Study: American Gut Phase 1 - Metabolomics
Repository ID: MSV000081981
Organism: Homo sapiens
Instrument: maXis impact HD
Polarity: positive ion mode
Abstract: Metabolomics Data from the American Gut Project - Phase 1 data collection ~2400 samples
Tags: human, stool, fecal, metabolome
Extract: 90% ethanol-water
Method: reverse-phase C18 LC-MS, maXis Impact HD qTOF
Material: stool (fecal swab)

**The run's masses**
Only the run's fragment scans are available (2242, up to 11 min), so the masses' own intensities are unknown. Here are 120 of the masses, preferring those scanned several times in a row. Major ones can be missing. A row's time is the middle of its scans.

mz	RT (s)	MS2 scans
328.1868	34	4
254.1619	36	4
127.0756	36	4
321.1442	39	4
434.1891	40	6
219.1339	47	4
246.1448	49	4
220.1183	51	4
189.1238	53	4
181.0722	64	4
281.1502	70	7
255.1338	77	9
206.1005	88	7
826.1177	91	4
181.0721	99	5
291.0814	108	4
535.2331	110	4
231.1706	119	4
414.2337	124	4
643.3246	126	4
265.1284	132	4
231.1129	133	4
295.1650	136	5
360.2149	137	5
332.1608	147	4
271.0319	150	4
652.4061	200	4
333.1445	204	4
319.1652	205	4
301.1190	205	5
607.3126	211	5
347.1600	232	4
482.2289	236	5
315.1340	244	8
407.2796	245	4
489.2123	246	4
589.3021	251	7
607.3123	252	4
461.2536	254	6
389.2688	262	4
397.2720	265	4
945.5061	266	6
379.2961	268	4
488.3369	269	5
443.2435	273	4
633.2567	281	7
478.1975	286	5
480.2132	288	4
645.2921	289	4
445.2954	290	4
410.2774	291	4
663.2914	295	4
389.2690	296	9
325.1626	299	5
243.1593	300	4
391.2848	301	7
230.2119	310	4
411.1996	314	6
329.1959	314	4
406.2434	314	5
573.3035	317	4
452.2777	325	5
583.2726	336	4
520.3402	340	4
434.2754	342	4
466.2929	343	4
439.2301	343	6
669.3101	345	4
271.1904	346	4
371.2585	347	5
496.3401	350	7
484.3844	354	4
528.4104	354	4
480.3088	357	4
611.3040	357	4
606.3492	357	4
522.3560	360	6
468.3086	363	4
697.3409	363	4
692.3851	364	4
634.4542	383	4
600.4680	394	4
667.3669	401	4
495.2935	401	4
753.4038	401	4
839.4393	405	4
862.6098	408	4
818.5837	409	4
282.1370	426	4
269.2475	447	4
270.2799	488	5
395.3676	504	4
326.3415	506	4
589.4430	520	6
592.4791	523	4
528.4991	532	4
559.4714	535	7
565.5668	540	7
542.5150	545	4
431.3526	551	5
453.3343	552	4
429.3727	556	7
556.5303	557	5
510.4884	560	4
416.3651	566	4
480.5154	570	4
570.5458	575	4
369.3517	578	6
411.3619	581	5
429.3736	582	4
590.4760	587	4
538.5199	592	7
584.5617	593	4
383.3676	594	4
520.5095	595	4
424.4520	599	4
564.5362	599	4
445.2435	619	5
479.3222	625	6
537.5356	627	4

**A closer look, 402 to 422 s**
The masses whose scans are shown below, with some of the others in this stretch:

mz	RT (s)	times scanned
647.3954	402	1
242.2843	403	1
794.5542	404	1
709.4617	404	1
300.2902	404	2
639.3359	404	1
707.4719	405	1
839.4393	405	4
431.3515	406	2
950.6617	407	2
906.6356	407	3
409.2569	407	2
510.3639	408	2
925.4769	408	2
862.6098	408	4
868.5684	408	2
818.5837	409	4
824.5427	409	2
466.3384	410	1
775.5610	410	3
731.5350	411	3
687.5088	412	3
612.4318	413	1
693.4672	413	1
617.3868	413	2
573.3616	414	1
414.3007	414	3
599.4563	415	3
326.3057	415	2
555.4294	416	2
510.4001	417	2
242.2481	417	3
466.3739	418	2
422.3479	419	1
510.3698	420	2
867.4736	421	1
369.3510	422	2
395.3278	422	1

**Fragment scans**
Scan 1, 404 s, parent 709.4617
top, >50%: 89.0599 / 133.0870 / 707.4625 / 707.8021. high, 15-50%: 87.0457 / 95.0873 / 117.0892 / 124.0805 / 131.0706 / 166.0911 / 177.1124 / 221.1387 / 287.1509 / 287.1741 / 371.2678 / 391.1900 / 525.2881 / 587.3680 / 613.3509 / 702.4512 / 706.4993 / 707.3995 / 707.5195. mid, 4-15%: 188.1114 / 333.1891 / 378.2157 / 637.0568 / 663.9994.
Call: By mass alone: 131.0706 C6H11O3+, 89.0599 C4H9O2+. Commonly read as 89.0599 (polyethylene glycol unit), though other structures fit.

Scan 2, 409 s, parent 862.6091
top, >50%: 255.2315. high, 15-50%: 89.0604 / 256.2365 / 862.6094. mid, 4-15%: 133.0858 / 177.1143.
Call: Likely CCCCCCCCCCCCCC(=O)OCCOCCOCCOCCOCCOCCOCCOCCOCCOCCOCCOCCOCCOCCO or a close isomer (C42H84O16, [M+NH4]+). Likely class: Fatty Acyls.
Peak assignments: 89.0604 = C4H9O2+ | 133.0858 = C6H13O3+ | 255.2315 = C16H31O2+ | 862.6094 = C42H88NO16+ (precursor)

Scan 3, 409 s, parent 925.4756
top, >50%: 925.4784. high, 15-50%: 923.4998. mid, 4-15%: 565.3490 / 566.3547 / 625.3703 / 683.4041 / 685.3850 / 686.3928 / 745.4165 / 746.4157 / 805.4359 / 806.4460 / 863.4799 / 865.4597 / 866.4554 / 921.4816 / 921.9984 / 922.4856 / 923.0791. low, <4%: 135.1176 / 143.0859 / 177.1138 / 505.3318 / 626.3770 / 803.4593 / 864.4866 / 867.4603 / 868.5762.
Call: Best ion formula, uncertain: C45H74NaO18+. This scan alone may not settle the call.
Peak assignments: 135.1176 = C10H15+ | 143.0859 = C11H11+ | 565.3490 = C33H50NaO6+ | 625.3703 = C35H54NaO8+ | 683.4041 = C36H59O12+ | 745.4165 = C39H62NaO12+ | 863.4799 = C44H72NaO15+ loss of CH2O3 | 925.4784 = C45H74NaO18+ (precursor)

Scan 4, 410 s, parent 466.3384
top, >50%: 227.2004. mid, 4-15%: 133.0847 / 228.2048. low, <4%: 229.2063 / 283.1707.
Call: No annotation.

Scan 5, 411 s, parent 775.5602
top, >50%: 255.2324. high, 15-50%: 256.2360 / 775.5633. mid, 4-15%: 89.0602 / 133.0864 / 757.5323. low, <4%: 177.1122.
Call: Best ion formula, uncertain: C39H81O14+. What was isolated is the M+2 isotope of that ion.

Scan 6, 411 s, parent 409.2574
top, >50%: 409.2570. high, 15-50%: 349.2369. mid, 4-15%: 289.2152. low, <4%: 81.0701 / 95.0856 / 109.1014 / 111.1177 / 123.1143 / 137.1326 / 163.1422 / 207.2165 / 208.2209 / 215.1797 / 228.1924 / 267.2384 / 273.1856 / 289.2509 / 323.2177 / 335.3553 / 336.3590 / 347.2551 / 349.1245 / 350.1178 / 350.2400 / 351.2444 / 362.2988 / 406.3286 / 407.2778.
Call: Best ion formula, uncertain: C23H37O6+. This scan alone may not settle the call.
Peak assignments: 81.0701 = C6H9+ | 95.0856 = C7H11+ | 109.1014 = C8H13+ | 111.1177 = C8H15+ | 137.1326 = C10H17+ | 215.1797 = C16H23+ | 273.1856 = C18H25O2+ | 349.2369 = C21H33O4+ loss of C2H4O2 | 409.2570 = C23H37O6+ (precursor)

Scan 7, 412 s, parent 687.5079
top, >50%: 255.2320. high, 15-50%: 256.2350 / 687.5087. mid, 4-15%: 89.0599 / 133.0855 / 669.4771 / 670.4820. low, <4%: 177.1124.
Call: Best ion formula, uncertain: C35H73O12+. Likely class: Organooxygen compounds. What was isolated is the M+2 isotope of that ion.

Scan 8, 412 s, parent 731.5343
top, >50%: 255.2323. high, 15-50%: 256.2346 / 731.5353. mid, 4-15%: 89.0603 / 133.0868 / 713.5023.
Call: Ranked ion formulas (unconfirmed): C39H76N2O8P+, score 0.65. If right, neutral C39H75N2O8P, [M+H]+. By mass alone: 133.0868 C6H13O3+, 89.0603 C4H9O2+.

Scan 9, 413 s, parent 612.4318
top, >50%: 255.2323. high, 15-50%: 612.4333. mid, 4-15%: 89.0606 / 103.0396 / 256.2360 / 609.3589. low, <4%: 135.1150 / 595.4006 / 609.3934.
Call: Likely formula C30H58O11 ([M+NH4]+, ion C30H62NO11+). This ion alone may not settle the call.
Peak assignments: 89.0606 = C4H9O2+ | 103.0396 = C4H7O3+ | 255.2323 = C16H31O2+ | 612.4333 = C30H62NO11+ (precursor)

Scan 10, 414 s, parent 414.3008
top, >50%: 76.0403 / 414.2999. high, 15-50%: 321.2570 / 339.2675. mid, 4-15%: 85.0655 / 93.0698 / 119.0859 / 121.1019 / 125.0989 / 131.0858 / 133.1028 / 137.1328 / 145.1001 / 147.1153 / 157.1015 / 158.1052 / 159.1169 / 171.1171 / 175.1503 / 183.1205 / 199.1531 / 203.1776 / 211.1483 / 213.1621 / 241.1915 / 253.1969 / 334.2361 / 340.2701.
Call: Ion formula C26H40NO3+; adduct and structure open.
Peak assignments: 76.0403 = C2H6NO2+ | 85.0655 = C5H9O+ | 93.0698 = C7H9+ | 119.0859 = C9H11+ | 121.1019 = C9H13+ | 131.0858 = C10H11+ | 137.1328 = C10H17+ | 157.1015 = C12H13+ | 159.1169 = C12H15+ | 171.1171 = C13H15+ | 211.1483 = C16H19+ | 414.2999 = C26H40NO3+ (precursor)
Possible structures (probability): CC(CCC(=O)NCC(=O)O)C1CCC2C3CC=C4CC(O)CCC4(C)C3CCC12C as [M+H-H2O]+, p=17% | Glycohyodeoxycholic acid, CC(CCC(=O)NCC(=O)O)C1CCC2C3CC(O)C4CC(O)CCC4(C)C3CCC12C as [M+H-2H2O]+, p=9% | Glycoursodeoxycholic acid, CC(CCC(=O)NCC(=O)O)C1CCC2C3C(O)CC4CC(O)CCC4(C)C3CCC12C as [M+H-2H2O]+, p=6% | glycodeoxycholic acid, CC(CCC(=O)NCC(=O)O)C1CCC2C3CCC4CC(O)CCC4(C)C3CC(O)C12C as [M+H-2H2O]+, p=4% | something else, p=64%

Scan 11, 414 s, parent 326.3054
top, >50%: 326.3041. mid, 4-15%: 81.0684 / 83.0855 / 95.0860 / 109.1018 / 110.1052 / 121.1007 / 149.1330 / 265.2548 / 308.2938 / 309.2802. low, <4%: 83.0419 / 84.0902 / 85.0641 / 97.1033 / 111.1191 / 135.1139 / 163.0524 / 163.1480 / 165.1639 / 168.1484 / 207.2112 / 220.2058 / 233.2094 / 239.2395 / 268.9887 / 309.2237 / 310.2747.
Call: Tentatively the lipid NAE 18:1 (C20H39NO2, [M+H]+).

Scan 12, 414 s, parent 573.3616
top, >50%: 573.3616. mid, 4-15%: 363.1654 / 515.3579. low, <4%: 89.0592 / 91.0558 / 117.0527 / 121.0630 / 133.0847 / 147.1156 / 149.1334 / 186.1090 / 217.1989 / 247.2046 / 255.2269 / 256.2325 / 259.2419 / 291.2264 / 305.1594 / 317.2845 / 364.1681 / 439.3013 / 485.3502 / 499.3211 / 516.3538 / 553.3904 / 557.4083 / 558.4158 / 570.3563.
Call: Ion formula C28H54NaO10+; adduct and structure open. This scan alone may not settle the call.

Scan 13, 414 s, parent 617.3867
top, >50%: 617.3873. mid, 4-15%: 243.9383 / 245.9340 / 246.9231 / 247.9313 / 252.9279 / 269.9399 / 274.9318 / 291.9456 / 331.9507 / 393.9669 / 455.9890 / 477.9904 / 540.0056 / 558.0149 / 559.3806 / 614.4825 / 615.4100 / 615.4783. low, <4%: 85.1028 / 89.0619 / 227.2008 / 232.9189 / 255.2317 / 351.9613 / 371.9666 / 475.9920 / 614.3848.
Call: Comes out with scan 9, and the two masses fit one molecule, C30H58O11, as [M+NH4]+ there and [M+Na]+ here. The ion is then C30H58NaO11+.

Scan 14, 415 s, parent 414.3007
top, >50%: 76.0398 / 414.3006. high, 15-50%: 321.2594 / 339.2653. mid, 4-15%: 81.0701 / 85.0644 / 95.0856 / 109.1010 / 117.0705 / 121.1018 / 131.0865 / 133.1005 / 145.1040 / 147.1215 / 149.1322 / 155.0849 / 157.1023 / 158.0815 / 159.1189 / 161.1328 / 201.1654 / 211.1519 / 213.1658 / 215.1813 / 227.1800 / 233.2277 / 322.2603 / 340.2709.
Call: Ion formula C26H40NO3+; adduct and structure open. Likely class: Steroids and steroid derivatives.
Peak assignments: 76.0398 = C2H6NO2+ | 81.0701 = C6H9+ | 85.0644 = C5H9O+ | 95.0856 = C7H11+ | 109.1010 = C8H13+ | 117.0705 = C9H9+ | 121.1018 = C9H13+ | 131.0865 = C10H11+ | 133.1005 = C10H13+ | 149.1322 = C11H17+ | 155.0849 = C12H11+ | 157.1023 = C12H13+ | 158.0815 = C7H12NO3+ | 161.1328 = C12H17+ | 227.1800 = C17H23+ | 233.2277 = C17H29+ | 321.2594 = C24H33+ loss of C2H7NO3 | 414.3006 = C26H40NO3+ (precursor)
Possible structures (probability): CC(CCC(=O)NCC(=O)O)C1CCC2C3CC=C4CC(O)CCC4(C)C3CCC12C as [M+H-H2O]+, p=17% | Glycohyodeoxycholic acid, CC(CCC(=O)NCC(=O)O)C1CCC2C3CC(O)C4CC(O)CCC4(C)C3CCC12C as [M+H-2H2O]+, p=9% | Glycoursodeoxycholic acid, CC(CCC(=O)NCC(=O)O)C1CCC2C3C(O)CC4CC(O)CCC4(C)C3CCC12C as [M+H-2H2O]+, p=6% | glycodeoxycholic acid, CC(CCC(=O)NCC(=O)O)C1CCC2C3CCC4CC(O)CCC4(C)C3CC(O)C12C as [M+H-2H2O]+, p=4% | something else, p=64%

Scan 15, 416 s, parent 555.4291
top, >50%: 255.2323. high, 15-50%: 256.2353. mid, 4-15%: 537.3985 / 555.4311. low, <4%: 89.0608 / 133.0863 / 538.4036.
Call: Best ion formula, uncertain: C29H61O9+. What was isolated is the M+2 isotope of that ion.

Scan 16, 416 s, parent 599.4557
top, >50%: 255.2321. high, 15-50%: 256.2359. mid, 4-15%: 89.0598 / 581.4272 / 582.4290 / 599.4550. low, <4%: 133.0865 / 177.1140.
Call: Best ion formula, uncertain: C40H59N2O2+. The call may need more than this one scan.
Peak assignments: 255.2321 = C16H31O2+ | 599.4550 = C40H59N2O2+ (precursor)

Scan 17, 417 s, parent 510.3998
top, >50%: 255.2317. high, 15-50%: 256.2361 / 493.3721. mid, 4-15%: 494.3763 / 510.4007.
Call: [M+NH4]+ of C26H52O8; a weak lead is CCCCCCCCCCCCCC(=O)OCCOCCOCCOCCOCCOCCO or something close to it. Likely class: Fatty Acyls.
Peak assignments: 255.2317 = C16H31O2+ | 510.4007 = C26H56NO8+ (precursor)

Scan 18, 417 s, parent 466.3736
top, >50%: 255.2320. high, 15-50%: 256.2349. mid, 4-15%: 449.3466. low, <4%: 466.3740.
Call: [M+NH4]+ of C24H48O7; a weak lead is CCCCCCCCCCCCCC(=O)OCCOCCOCCOCCOCCO or something close to it. Likely class: Fatty Acyls.
Peak assignments: 255.2320 = C16H31O2+ | 449.3466 = C24H49O7+ loss of NH3 | 466.3740 = C24H52NO7+ (precursor)

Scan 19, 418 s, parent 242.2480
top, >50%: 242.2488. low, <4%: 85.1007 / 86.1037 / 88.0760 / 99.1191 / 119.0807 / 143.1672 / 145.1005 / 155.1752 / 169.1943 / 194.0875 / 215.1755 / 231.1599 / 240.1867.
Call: Best ion formula, uncertain: C15H32NO+.

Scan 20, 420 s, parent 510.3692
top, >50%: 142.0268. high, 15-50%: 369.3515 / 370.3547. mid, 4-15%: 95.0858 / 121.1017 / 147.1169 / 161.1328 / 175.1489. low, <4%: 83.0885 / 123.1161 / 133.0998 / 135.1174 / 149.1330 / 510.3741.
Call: Level 3: C29H52NO4P | [M+H]+ | CC(C)CCCC(C)C1CCC2C3CC=C4CC(OP(=O)(O)OCCN)CCC4(C)C3CCC12C or isomer.
Peak assignments: 95.0858 = C7H11+ | 121.1017 = C9H13+ | 123.1161 = C9H15+ | 135.1174 = C10H15+ | 142.0268 = C2H9NO4P+ | 147.1169 = C11H15+ | 149.1330 = C11H17+ | 161.1328 = C12H17+ | 175.1489 = C13H19+ | 369.3515 = C27H45+ | 510.3741 = C29H53NO4P+ (precursor)

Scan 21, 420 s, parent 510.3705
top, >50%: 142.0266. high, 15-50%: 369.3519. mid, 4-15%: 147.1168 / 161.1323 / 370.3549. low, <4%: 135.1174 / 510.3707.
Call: C29H52NO4P, [M+H]+: CC(C)CCCC(C)C1CCC2C3CC=C4CC(OP(=O)(O)OCCN)CCC4(C)C3CCC12C or an isomer (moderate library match).
Peak assignments: 135.1174 = C10H15+ | 142.0266 = C2H9NO4P+ | 147.1168 = C11H15+ | 161.1323 = C12H17+ | 369.3519 = C27H45+ | 510.3707 = C29H53NO4P+ (precursor)

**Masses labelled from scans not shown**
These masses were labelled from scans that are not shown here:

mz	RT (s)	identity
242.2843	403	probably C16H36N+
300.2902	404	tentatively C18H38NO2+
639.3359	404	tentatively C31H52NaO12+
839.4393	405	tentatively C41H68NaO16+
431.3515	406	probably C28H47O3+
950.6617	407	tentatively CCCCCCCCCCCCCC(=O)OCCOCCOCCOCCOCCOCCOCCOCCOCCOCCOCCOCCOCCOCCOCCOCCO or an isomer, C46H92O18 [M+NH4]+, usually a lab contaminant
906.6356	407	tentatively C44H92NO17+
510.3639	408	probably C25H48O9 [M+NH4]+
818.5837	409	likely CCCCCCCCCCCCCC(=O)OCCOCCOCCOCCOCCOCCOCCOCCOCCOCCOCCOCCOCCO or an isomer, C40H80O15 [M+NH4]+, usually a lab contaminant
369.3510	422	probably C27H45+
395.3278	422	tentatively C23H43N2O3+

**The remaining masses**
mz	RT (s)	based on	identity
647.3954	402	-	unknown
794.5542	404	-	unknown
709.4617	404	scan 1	unknown
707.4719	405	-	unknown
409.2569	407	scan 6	tentatively C23H37O6+
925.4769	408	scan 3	tentatively C45H74NaO18+
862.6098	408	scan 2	likely CCCCCCCCCCCCCC(=O)OCCOCCOCCOCCOCCOCCOCCOCCOCCOCCOCCOCCOCCOCCO or an isomer, C42H84O16 [M+NH4]+, usually a lab contaminant
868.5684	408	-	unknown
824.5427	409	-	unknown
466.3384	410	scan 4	unknown
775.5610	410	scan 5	perhaps an isotope peak of C39H81O14+
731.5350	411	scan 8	unknown
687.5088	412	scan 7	perhaps an isotope peak of C35H73O12+
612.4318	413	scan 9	probably C30H58O11 [M+NH4]+
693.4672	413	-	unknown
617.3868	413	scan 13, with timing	probably [M+Na]+ of the molecule that gives 612.4318 (C30H58O11)
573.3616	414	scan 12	probably C28H54NaO10+
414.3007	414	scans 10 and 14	C26H40NO3+
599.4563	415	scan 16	tentatively C40H59N2O2+
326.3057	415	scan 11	tentatively NAE 18:1, C20H39NO2 [M+H]+
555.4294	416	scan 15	perhaps an isotope peak of C29H61O9+
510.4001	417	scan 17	tentatively CCCCCCCCCCCCCC(=O)OCCOCCOCCOCCOCCOCCO or an isomer, C26H52O8 [M+NH4]+, usually a lab contaminant
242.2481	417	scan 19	tentatively C15H32NO+
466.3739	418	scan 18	tentatively CCCCCCCCCCCCCC(=O)OCCOCCOCCOCCOCCO or an isomer, C24H48O7 [M+NH4]+, usually a lab contaminant
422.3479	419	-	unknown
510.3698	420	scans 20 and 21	tentatively CC(C)CCCC(C)C1CCC2C3CC=C4CC(OP(=O)(O)OCCN)CCC4(C)C3CCC12C or an isomer, C29H52NO4P [M+H]+
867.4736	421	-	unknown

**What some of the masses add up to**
- At 413 s, 2 masses probably come from one molecule, C30H58O11: 612.4318 [M+NH4]+ and 617.3868 [M+Na]+.